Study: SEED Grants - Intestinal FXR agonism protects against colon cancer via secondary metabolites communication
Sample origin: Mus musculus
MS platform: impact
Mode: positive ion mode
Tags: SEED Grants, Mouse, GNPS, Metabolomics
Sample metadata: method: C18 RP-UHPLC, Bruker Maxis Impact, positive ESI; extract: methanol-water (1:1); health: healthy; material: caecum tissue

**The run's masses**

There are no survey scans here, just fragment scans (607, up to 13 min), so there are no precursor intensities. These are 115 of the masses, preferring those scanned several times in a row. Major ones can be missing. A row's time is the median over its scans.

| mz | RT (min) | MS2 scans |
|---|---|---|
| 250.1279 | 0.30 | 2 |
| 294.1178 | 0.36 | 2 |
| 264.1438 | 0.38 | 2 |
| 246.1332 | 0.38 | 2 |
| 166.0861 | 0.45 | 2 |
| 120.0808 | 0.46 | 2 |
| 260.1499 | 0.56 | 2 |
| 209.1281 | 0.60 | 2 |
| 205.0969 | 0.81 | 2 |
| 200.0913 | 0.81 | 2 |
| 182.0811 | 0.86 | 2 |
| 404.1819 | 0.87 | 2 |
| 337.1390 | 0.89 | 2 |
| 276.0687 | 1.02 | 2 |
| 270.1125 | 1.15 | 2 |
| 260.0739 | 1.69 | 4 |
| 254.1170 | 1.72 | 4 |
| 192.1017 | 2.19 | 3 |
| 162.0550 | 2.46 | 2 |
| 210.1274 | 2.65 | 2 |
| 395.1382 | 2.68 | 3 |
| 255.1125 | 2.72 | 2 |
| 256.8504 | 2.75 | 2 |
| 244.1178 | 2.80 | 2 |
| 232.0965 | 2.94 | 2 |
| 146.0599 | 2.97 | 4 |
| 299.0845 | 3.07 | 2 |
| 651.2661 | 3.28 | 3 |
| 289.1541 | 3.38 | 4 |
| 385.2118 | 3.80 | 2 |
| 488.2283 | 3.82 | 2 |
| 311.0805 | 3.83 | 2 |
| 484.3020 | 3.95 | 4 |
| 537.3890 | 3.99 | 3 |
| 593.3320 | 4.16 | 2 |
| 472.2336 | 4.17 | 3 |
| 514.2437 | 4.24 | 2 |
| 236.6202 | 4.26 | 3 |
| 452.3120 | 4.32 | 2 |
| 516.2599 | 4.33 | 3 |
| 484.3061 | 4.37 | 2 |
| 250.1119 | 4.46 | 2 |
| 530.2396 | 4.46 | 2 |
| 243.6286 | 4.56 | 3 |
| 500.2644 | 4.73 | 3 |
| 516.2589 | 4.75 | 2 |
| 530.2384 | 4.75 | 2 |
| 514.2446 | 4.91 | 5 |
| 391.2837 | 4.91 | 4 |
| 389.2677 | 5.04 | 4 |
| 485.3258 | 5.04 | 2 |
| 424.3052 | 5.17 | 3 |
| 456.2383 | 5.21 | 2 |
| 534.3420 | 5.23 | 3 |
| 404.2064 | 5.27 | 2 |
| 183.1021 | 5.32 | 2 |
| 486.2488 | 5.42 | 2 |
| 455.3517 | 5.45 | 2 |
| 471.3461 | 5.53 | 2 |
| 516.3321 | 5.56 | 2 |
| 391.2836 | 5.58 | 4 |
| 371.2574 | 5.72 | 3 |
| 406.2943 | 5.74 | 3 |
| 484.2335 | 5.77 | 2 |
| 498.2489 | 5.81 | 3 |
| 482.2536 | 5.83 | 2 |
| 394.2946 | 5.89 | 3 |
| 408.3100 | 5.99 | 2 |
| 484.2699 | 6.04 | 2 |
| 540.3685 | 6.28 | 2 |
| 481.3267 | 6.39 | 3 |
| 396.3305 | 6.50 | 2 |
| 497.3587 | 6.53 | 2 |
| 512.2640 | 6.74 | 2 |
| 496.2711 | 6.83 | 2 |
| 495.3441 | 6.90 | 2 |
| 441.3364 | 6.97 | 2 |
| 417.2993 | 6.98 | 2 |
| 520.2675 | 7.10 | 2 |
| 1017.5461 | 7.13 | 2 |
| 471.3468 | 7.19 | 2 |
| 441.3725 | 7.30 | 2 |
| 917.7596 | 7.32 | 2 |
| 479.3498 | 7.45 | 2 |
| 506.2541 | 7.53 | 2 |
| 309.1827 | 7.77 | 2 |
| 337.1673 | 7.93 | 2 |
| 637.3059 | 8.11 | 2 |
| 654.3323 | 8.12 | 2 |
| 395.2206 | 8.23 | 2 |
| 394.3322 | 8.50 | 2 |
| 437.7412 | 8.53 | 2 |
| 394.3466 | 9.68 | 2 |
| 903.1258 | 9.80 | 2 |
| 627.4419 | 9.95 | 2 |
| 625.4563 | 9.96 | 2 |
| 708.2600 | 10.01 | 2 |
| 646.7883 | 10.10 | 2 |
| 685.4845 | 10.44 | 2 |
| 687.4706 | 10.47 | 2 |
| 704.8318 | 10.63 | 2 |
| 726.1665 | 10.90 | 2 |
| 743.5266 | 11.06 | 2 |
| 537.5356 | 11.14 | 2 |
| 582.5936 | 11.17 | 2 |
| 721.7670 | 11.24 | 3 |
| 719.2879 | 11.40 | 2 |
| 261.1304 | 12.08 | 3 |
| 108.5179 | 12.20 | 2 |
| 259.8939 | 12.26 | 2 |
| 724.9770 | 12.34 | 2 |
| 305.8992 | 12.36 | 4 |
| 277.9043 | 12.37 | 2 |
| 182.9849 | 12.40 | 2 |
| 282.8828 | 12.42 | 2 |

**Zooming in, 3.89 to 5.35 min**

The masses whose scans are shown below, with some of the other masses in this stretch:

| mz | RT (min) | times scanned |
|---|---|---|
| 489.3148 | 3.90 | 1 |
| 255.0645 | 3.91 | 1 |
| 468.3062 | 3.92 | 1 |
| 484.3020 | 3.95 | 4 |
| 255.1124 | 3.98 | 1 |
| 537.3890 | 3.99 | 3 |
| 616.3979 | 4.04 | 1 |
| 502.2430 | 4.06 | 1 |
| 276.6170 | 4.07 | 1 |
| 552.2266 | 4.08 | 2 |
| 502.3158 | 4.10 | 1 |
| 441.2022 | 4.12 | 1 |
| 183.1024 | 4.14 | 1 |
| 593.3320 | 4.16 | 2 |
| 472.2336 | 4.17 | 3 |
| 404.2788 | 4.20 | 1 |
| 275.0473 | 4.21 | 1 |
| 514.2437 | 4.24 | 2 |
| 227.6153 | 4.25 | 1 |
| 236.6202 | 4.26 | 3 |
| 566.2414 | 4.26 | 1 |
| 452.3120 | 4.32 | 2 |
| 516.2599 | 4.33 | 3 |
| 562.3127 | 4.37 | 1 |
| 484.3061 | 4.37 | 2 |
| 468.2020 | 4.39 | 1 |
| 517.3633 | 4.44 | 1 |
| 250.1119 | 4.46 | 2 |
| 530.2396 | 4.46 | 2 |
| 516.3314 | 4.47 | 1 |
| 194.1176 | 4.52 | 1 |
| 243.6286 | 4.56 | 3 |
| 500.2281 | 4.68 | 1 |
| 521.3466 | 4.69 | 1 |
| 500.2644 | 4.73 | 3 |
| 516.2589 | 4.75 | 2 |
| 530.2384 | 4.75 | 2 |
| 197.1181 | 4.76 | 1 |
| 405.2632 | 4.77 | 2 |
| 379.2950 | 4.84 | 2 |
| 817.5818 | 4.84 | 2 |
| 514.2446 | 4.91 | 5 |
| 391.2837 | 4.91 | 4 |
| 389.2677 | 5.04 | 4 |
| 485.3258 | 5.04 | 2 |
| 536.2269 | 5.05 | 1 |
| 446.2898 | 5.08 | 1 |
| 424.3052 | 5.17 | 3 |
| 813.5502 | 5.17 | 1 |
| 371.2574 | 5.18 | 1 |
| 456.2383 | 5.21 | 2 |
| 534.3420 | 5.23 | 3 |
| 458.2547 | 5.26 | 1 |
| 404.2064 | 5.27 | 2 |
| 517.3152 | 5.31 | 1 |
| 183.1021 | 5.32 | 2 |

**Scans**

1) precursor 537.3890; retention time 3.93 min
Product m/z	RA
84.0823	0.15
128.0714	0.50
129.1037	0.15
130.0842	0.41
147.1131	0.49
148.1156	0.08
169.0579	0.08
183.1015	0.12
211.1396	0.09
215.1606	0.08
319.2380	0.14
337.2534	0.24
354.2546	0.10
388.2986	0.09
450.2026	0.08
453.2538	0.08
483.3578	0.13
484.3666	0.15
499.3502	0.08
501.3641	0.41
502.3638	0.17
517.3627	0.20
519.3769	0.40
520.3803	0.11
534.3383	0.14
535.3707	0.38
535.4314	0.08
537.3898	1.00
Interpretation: C30H53N2O6+; most likely C30H52N2O6 as [M+H]+. No structure assigned.

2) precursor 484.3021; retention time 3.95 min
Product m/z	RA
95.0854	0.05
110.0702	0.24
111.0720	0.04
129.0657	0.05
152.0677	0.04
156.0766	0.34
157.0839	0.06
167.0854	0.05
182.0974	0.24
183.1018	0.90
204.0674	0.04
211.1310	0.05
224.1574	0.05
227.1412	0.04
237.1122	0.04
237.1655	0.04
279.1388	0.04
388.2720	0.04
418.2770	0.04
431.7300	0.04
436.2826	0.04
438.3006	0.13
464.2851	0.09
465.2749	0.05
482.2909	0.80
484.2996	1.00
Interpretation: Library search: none. Formula: undetermined. Small ions: 129.0657 C5H9N2O2+, 95.0854 C7H11+.

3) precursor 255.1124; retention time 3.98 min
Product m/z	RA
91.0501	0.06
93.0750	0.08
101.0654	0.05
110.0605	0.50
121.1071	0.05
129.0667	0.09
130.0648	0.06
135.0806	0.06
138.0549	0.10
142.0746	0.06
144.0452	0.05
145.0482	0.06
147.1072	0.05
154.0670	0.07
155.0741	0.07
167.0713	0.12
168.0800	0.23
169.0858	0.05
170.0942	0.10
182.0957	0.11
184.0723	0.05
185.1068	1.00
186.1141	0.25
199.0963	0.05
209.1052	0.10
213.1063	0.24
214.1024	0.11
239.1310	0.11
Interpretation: C15H15N2O2+; most likely C15H14N2O2 as [M+H]+. No structure assigned.
Peak formulas, by exact mass: m/z 186.1141 C12H14N2+•; m/z 185.1068 C12H13N2+; m/z 182.0957 C13H12N+; m/z 168.0800 C12H10N+; m/z 144.0452 C9H6NO+; m/z 138.0549 C7H8NO2+; m/z 135.0806 C9H11O+; m/z 130.0648 C9H8N+; m/z 110.0605 C6H8NO+; m/z 91.0501 C2H7N2O2+

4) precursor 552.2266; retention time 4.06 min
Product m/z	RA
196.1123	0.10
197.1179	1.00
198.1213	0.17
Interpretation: Tentative composition C23H38NO14+. A better scan would help confirm this.
Peak formulas, by exact mass: m/z 197.1179 C11H17O3+; m/z 196.1123 C14H14N+

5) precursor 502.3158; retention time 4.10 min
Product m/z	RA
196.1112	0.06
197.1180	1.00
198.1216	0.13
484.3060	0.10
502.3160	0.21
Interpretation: Tentative composition C29H44NO6+.
Peak formulas, by exact mass: m/z 502.3160 C29H44NO6+ (precursor); m/z 484.3060 C29H42NO5+; m/z 197.1180 C11H17O3+; m/z 196.1112 C14H14N+

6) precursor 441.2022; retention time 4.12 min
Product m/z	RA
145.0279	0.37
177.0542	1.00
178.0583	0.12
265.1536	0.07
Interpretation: Tentative: Diferuloyl putrescine (C24H28N2O6, [M+H]+), COc1cc(C=CC(=O)NCCCCNC(=O)C=Cc2ccc(O)c(OC)c2)ccc1O, or a close isomer.
Peak formulas, by exact mass: m/z 265.1536 C14H21N2O3+; m/z 177.0542 C10H9O3+; m/z 145.0279 C9H5O2+

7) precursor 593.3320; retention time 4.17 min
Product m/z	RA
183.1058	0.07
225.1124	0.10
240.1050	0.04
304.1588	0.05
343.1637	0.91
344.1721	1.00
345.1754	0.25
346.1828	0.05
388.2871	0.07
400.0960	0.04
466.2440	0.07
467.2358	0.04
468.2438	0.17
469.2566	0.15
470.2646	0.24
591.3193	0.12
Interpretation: C33H45N4O6+; most likely C33H44N4O6 as [M+H]+. No structure assigned. Likely class: Tetrapyrroles and derivatives.
Peak formulas, by exact mass: m/z 470.2646 C26H36N3O5+; m/z 469.2566 C28H37O6+; m/z 344.1721 C19H24N2O4+•; m/z 343.1637 C19H23N2O4+
Possible structures for C33H44N4O6 [M+H]+ (probability): 12% CCC1=C(C)C(=O)NC1CC1=NC(=Cc2[nH]c(CC3NC(=O)C(CC)C3C)c(C)c2CCC(=O)O)C(CCC(=O)O)=C1C (in silico); 4% CCC=C(C)C(Cc1[nH]c(C=C2N=C(CC3NC(=O)C(C)=C3CC)C(C)=C2CCC(=O)O)c(CCC(=O)O)c1C)NC=O; 84% none of these

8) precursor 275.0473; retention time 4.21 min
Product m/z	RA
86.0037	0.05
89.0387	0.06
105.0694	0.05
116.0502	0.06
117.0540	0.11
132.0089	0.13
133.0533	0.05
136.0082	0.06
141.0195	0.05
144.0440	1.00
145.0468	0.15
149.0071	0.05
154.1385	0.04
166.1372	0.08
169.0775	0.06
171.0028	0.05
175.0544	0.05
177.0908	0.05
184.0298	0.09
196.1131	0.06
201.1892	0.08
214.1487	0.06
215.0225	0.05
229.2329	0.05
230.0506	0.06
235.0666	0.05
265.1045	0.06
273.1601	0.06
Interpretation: Tentative composition C13H11N2O3S+.
Peak formulas, by exact mass: m/z 144.0440 C9H6NO+; m/z 116.0502 C8H6N+; m/z 89.0387 C7H5+
Possible structures for C13H10N2O3S [M+H]+ (probability): 37% Indolokine A4, O=C(C1=NC(C(=O)O)CS1)c1c[nH]c2ccccc12; 63% none of these

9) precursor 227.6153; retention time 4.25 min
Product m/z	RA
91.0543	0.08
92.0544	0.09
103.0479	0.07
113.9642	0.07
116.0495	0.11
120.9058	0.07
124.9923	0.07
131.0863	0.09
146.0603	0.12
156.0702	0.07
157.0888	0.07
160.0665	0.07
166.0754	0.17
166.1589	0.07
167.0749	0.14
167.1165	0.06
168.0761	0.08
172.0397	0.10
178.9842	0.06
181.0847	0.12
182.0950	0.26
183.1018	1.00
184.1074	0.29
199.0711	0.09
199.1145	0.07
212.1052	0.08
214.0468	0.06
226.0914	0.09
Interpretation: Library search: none. Formula: undetermined.

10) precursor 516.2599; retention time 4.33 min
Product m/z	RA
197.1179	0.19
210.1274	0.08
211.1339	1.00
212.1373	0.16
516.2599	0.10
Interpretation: Tentative composition C28H38NO8+. A better scan would help confirm this.

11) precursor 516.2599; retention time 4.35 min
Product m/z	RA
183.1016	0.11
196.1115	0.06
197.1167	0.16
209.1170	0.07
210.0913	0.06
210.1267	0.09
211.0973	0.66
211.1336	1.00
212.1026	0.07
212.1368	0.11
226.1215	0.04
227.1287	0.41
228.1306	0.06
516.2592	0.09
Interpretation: Tentative composition C28H38NO8+. A better scan would help confirm this.
Peak formulas, by exact mass: m/z 516.2592 C28H38NO8+ (precursor); m/z 226.1215 C15H16NO+; m/z 211.1336 C12H19O3+; m/z 211.0973 C11H15O4+; m/z 210.1267 C15H16N+; m/z 210.0913 C14H12NO+; m/z 209.1170 C12H17O3+; m/z 197.1167 C11H17O3+; m/z 196.1115 C14H14N+; m/z 183.1016 C10H15O3+

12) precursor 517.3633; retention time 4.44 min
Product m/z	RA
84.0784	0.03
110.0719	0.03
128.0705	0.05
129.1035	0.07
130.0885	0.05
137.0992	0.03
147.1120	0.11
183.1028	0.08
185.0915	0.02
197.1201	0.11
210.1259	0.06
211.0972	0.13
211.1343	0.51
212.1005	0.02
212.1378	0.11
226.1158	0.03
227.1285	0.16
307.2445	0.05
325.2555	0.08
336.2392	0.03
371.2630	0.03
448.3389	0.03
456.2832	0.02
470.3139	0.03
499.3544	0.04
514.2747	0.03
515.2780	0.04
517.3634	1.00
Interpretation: Tentative composition C30H49N2O5+.
Peak formulas, by exact mass: m/z 517.3634 C30H49N2O5+ (precursor); m/z 499.3544 C30H47N2O4+; m/z 227.1285 C12H19O4+; m/z 211.1343 C15H17N+•; m/z 211.0972 C11H15O4+; m/z 210.1259 C12H18O3+•; m/z 197.1201 C14H15N+•; m/z 185.0915 C8H13N2O3+; m/z 147.1120 C6H15N2O2+; m/z 128.0705 C6H10NO2+

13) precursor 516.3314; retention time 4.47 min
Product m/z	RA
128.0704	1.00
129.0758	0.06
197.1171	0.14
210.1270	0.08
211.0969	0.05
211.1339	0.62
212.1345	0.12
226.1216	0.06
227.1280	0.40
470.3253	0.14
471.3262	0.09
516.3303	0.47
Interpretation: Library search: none. Formula: undetermined. Mass differences fit CH2O2 to 470.3253. Small ions: 128.0704 C6H10NO2+.

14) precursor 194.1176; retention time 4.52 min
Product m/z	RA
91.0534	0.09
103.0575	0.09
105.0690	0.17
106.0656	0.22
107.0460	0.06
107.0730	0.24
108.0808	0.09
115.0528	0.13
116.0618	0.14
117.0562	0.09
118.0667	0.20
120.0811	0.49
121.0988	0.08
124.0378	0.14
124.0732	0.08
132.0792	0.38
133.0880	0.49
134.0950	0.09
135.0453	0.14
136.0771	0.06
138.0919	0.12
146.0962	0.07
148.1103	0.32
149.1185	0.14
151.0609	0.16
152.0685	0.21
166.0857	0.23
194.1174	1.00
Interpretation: C11H16NO2+; most likely C11H15NO2 as [M+H]+. No structure assigned.
Peak formulas, by exact mass: m/z 194.1174 C11H16NO2+ (precursor); m/z 166.0857 C9H12NO2+; m/z 146.0962 C10H12N+; m/z 138.0919 C8H12NO+; m/z 120.0811 C8H10N+; m/z 117.0562 C8H7N+•; m/z 116.0618 C9H8+•; m/z 108.0808 C7H10N+; m/z 107.0730 C7H9N+•; m/z 106.0656 C7H8N+; m/z 105.0690 C8H9+; m/z 91.0534 C7H7+

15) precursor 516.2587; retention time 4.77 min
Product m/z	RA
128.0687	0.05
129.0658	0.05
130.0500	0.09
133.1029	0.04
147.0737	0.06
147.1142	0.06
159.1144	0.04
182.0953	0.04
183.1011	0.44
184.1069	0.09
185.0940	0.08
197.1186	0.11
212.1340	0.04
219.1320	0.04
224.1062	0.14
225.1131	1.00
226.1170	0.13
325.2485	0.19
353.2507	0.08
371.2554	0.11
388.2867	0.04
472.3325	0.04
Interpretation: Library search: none. Formula: undetermined. Small ions: 130.0500 C5H8NO3+, 129.0658 C5H9N2O2+.

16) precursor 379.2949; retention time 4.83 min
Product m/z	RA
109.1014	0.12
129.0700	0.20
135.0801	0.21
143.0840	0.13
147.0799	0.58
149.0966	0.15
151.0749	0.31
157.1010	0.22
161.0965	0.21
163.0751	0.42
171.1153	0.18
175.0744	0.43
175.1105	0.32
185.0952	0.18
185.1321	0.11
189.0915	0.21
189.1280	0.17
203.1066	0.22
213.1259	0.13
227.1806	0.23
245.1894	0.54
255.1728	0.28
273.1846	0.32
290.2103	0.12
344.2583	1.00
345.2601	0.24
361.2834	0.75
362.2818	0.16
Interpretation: Tentative composition C22H39N2O3+.
Peak formulas, by exact mass: m/z 361.2834 C22H37N2O2+; m/z 344.2583 C22H34NO2+; m/z 290.2103 C18H28NO2+; m/z 245.1894 C17H25O+; m/z 203.1066 C13H15O2+; m/z 189.1280 C13H17O+; m/z 189.0915 C12H13O2+; m/z 185.1321 C14H17+; m/z 185.0952 C13H13O+; m/z 175.1105 C12H15O+; m/z 175.0744 C11H11O2+; m/z 163.0751 C10H11O2+; m/z 161.0965 C11H13O+; m/z 157.1010 C12H13+; m/z 151.0749 C9H11O2+; m/z 149.0966 C10H13O+; m/z 147.0799 C10H11O+; m/z 135.0801 C9H11O+; m/z 129.0700 C10H9+; m/z 109.1014 C8H13+

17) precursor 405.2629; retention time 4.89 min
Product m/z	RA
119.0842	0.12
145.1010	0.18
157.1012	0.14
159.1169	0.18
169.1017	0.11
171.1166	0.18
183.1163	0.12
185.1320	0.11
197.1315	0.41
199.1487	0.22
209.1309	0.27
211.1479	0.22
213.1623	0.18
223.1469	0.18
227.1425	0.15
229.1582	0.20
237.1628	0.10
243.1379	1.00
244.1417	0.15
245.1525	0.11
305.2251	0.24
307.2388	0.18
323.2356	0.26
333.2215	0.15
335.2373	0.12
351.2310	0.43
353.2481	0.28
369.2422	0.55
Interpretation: The ion is C24H37O5+. Likely class: Steroids and steroid derivatives.
Peak formulas, by exact mass: m/z 369.2422 C24H33O3+; m/z 351.2310 C24H31O2+; m/z 333.2215 C24H29O+; m/z 323.2356 C23H31O+; m/z 305.2251 C23H29+; m/z 245.1525 C16H21O2+; m/z 243.1379 C16H19O2+; m/z 229.1582 C16H21O+; m/z 227.1425 C16H19O+; m/z 211.1479 C16H19+; m/z 199.1487 C15H19+; m/z 197.1315 C15H17+; m/z 185.1320 C14H17+; m/z 183.1163 C14H15+; m/z 171.1166 C13H15+; m/z 169.1017 C13H13+; m/z 159.1169 C12H15+; m/z 157.1012 C12H13+; m/z 145.1010 C11H13+
Possible structures for C24H36O5 [M+H]+ (probability): 14% 7beta-hydroxy-3,12-dioxo-5beta-cholan-24-oate, CC(CCC(=O)O)C1CCC2C3C(O)CC4CC(=O)CCC4(C)C3CC(=O)C12C; 12% CC(CCC(=O)O)C1CC(=O)C2=C3CCC4CC(O)CCC4(C)C3CC(O)C21C; 3% 3alpha,12alpha-Dihydroxy-6-oxo-5beta-chol-7-en-24-oic Acid, CC(CCC(=O)O)C1CCC2C3=CC(=O)C4CC(O)CCC4(C)C3CC(O)C21C; 71% none of these

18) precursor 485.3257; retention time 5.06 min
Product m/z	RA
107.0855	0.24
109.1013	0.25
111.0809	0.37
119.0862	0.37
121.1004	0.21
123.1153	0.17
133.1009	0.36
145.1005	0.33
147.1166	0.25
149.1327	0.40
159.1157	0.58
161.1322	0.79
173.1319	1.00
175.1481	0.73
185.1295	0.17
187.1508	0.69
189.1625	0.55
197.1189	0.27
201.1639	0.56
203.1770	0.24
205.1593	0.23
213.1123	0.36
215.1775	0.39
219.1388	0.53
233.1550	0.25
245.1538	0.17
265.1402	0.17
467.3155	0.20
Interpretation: C30H45O5+; most likely C30H44O5 as [M+H]+. No structure assigned.
Peak formulas, by exact mass: m/z 467.3155 C30H43O4+; m/z 245.1538 C16H21O2+; m/z 219.1388 C14H19O2+; m/z 213.1123 C11H17O4+; m/z 205.1593 C14H21O+; m/z 201.1639 C15H21+; m/z 175.1481 C13H19+; m/z 173.1319 C13H17+; m/z 161.1322 C12H17+; m/z 159.1157 C12H15+; m/z 149.1327 C11H17+; m/z 147.1166 C11H15+; m/z 145.1005 C11H13+; m/z 133.1009 C10H13+; m/z 121.1004 C9H13+; m/z 119.0862 C9H11+; m/z 111.0809 C7H11O+; m/z 109.1013 C8H13+; m/z 107.0855 C8H11+

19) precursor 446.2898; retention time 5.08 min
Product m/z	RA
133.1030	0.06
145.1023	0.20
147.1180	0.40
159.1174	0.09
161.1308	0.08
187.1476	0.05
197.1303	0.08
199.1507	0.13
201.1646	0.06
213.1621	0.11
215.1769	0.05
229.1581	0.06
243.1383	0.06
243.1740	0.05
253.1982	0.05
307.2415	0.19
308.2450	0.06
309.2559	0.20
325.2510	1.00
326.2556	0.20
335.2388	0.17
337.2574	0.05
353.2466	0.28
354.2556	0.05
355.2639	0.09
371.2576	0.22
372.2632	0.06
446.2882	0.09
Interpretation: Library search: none. Formula: undetermined. Mass differences fit C2H5NO2 to 371.2576. Small ions: 159.1174 C12H15+.

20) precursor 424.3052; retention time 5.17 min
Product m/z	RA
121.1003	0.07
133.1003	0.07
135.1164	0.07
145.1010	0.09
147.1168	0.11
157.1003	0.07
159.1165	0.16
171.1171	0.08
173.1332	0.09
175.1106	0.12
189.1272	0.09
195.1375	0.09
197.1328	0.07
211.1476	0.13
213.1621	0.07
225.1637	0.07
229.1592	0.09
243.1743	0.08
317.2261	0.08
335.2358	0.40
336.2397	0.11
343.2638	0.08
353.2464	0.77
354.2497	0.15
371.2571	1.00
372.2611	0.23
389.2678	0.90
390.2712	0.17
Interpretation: [M+NH4]+ of C24H38O5; probably 3-alpha-7-beta-12-keto, CC(CCC(=O)O)C1CCC2C3C(O)CC4CC(O)CCC4(C)C3CC(=O)C12C or a near isomer. Likely class: Steroids and steroid derivatives.
Peak formulas, by exact mass: m/z 389.2678 C24H37O4+; m/z 371.2571 C24H35O3+; m/z 353.2464 C24H33O2+; m/z 343.2638 C23H35O2+; m/z 335.2358 C24H31O+; m/z 229.1592 C16H21O+; m/z 225.1637 C17H21+; m/z 211.1476 C16H19+; m/z 197.1328 C15H17+; m/z 195.1375 C12H19O2+; m/z 189.1272 C13H17O+; m/z 175.1106 C12H15O+; m/z 173.1332 C13H17+; m/z 171.1171 C13H15+; m/z 159.1165 C12H15+; m/z 157.1003 C12H13+; m/z 147.1168 C11H15+; m/z 145.1010 C11H13+; m/z 135.1164 C10H15+; m/z 133.1003 C10H13+; m/z 121.1003 C9H13+
Possible structures for C24H38O5 [M+NH4]+ (probability): 45% 3-alpha-7-beta-12-keto, CC(CCC(=O)O)C1CCC2C3C(O)CC4CC(O)CCC4(C)C3CC(=O)C12C; 5% CC(CCC(=O)O)C1CCC2C3C(=O)C(O)C4CC(O)CCC4(C)C3CCC12C; 4% 3alpha,12beta-Dihydroxy-11-oxo-5beta-cholan-24-oic Acid, CC(CCC(=O)O)C1CCC2C3CCC4CC(O)CCC4(C)C3C(=O)C(O)C12C; 3% CC(CCC(=O)O)C1CCC2C3OC(=O)CC4CC(O)CCC4(C)C3CCC12C; 3% CC(CCC(=O)O)C1CC(=O)C2C3CCC4CC(O)CCC4(C)C3CC(O)C12C; 40% none of these

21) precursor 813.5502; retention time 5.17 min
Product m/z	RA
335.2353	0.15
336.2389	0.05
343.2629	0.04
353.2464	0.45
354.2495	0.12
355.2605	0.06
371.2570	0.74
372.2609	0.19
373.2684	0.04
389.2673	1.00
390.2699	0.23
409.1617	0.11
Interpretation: Elutes with scan 20, and the two masses fit one molecule, C24H38O5, as [M+NH4]+ there and [2M+H]+ here. So this ion is probably C48H77O10+.
Peak formulas, by exact mass: m/z 389.2673 C24H37O4+; m/z 371.2570 C24H35O3+; m/z 353.2464 C24H33O2+; m/z 343.2629 C23H35O2+; m/z 335.2353 C24H31O+

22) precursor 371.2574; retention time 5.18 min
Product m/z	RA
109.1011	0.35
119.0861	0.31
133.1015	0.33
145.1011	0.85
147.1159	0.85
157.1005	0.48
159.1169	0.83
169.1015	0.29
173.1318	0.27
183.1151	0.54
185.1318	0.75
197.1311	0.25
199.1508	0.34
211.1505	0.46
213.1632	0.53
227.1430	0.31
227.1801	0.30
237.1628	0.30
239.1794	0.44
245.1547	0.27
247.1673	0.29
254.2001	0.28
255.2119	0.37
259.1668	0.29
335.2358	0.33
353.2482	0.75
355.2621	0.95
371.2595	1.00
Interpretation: Comes out with scan 20, and together they fit one molecule, C24H38O5, as [M+NH4]+ there and [M+H-2H2O]+ here. That would make the ion C24H35O3+.
Peak formulas, by exact mass: m/z 371.2595 C24H35O3+ (precursor); m/z 353.2482 C24H33O2+; m/z 335.2358 C24H31O+; m/z 239.1794 C18H23+; m/z 237.1628 C18H21+; m/z 227.1801 C17H23+; m/z 227.1430 C16H19O+; m/z 213.1632 C16H21+; m/z 185.1318 C14H17+; m/z 173.1318 C13H17+; m/z 169.1015 C13H13+; m/z 159.1169 C12H15+; m/z 157.1005 C12H13+; m/z 147.1159 C11H15+; m/z 145.1011 C11H13+; m/z 133.1015 C10H13+; m/z 119.0861 C9H11+

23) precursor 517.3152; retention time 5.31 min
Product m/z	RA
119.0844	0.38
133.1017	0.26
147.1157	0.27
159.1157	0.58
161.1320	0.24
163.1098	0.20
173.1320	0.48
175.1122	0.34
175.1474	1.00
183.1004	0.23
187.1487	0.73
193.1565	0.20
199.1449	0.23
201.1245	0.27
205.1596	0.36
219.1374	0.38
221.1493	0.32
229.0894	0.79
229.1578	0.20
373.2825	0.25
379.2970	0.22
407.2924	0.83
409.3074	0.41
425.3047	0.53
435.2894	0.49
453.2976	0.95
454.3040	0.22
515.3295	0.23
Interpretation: The ion is C30H45O7+.
Peak formulas, by exact mass: m/z 453.2976 C29H41O4+; m/z 435.2894 C29H39O3+; m/z 425.3047 C28H41O3+; m/z 409.3074 C28H41O2+; m/z 407.2924 C28H39O2+; m/z 379.2970 C27H39O+; m/z 229.1578 C16H21O+; m/z 219.1374 C14H19O2+; m/z 187.1487 C14H19+; m/z 183.1004 C10H15O3+; m/z 175.1474 C13H19+; m/z 175.1122 C12H15O+; m/z 173.1320 C13H17+; m/z 161.1320 C12H17+; m/z 159.1157 C12H15+; m/z 147.1157 C11H15+; m/z 133.1017 C10H13+; m/z 119.0844 C9H11+

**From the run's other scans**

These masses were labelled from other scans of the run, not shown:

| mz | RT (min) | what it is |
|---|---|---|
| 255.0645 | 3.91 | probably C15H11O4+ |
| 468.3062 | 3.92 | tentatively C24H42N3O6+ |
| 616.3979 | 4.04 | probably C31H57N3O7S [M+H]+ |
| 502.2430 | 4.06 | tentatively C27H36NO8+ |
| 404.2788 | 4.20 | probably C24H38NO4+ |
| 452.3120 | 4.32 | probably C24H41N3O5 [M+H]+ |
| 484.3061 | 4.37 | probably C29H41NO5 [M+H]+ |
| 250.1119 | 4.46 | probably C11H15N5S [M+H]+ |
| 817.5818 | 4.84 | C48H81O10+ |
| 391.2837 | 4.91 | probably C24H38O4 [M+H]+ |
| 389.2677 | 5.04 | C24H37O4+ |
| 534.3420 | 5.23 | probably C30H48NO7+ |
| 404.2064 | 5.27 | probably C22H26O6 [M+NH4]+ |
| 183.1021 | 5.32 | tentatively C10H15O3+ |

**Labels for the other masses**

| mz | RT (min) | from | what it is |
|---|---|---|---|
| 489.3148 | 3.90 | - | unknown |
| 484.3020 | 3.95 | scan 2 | unknown |
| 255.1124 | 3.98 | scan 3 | probably C15H14N2O2 [M+H]+ |
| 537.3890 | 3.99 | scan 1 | probably C30H52N2O6 [M+H]+ |
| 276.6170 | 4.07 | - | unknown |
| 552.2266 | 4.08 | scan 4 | tentatively C23H38NO14+ |
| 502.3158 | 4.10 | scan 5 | tentatively C29H44NO6+ |
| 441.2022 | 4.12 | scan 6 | tentatively Diferuloyl putrescine or an isomer, C24H28N2O6 [M+H]+ |
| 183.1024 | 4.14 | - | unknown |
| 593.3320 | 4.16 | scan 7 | probably C33H44N4O6 [M+H]+ |
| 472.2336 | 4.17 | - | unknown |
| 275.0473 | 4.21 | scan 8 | tentatively C13H11N2O3S+ |
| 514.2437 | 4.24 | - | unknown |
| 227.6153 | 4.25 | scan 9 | unknown |
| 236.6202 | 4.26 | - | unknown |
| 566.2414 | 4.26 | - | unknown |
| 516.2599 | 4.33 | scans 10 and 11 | tentatively C28H38NO8+ |
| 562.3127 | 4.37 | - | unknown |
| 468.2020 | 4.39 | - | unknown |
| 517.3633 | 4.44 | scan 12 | tentatively C30H49N2O5+ |
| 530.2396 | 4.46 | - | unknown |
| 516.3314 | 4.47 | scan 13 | unknown |
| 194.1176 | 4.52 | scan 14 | probably C11H15NO2 [M+H]+ |
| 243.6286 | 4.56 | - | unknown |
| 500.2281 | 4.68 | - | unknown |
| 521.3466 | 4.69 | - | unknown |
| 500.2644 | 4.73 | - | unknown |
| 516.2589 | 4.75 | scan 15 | unknown |
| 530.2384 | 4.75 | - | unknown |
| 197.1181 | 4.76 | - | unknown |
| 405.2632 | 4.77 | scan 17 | C24H37O5+ |
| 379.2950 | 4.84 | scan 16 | tentatively C22H39N2O3+ |
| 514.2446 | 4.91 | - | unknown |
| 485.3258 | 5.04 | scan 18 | probably C30H44O5 [M+H]+ |
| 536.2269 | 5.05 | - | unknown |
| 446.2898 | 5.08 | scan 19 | unknown |
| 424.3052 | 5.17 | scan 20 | likely 3-alpha-7-beta-12-keto or an isomer, C24H38O5 [M+NH4]+ |
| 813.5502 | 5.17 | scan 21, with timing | probably [2M+H]+ of the molecule that gives 424.3052 (likely 3-alpha-7-beta-12-keto or an isomer) |
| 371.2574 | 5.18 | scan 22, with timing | probably [M+H-2H2O]+ of the molecule that gives 424.3052 (likely 3-alpha-7-beta-12-keto or an isomer) |
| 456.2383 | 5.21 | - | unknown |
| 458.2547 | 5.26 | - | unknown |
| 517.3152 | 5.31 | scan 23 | C30H45O7+ |

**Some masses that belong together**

- At 5.17 min, 3 masses probably come from one molecule, likely 3-alpha-7-beta-12-keto or an isomer (C24H38O5): 424.3052 [M+NH4]+, 371.2574 [M+H-2H2O]+ and 813.5502 [2M+H]+.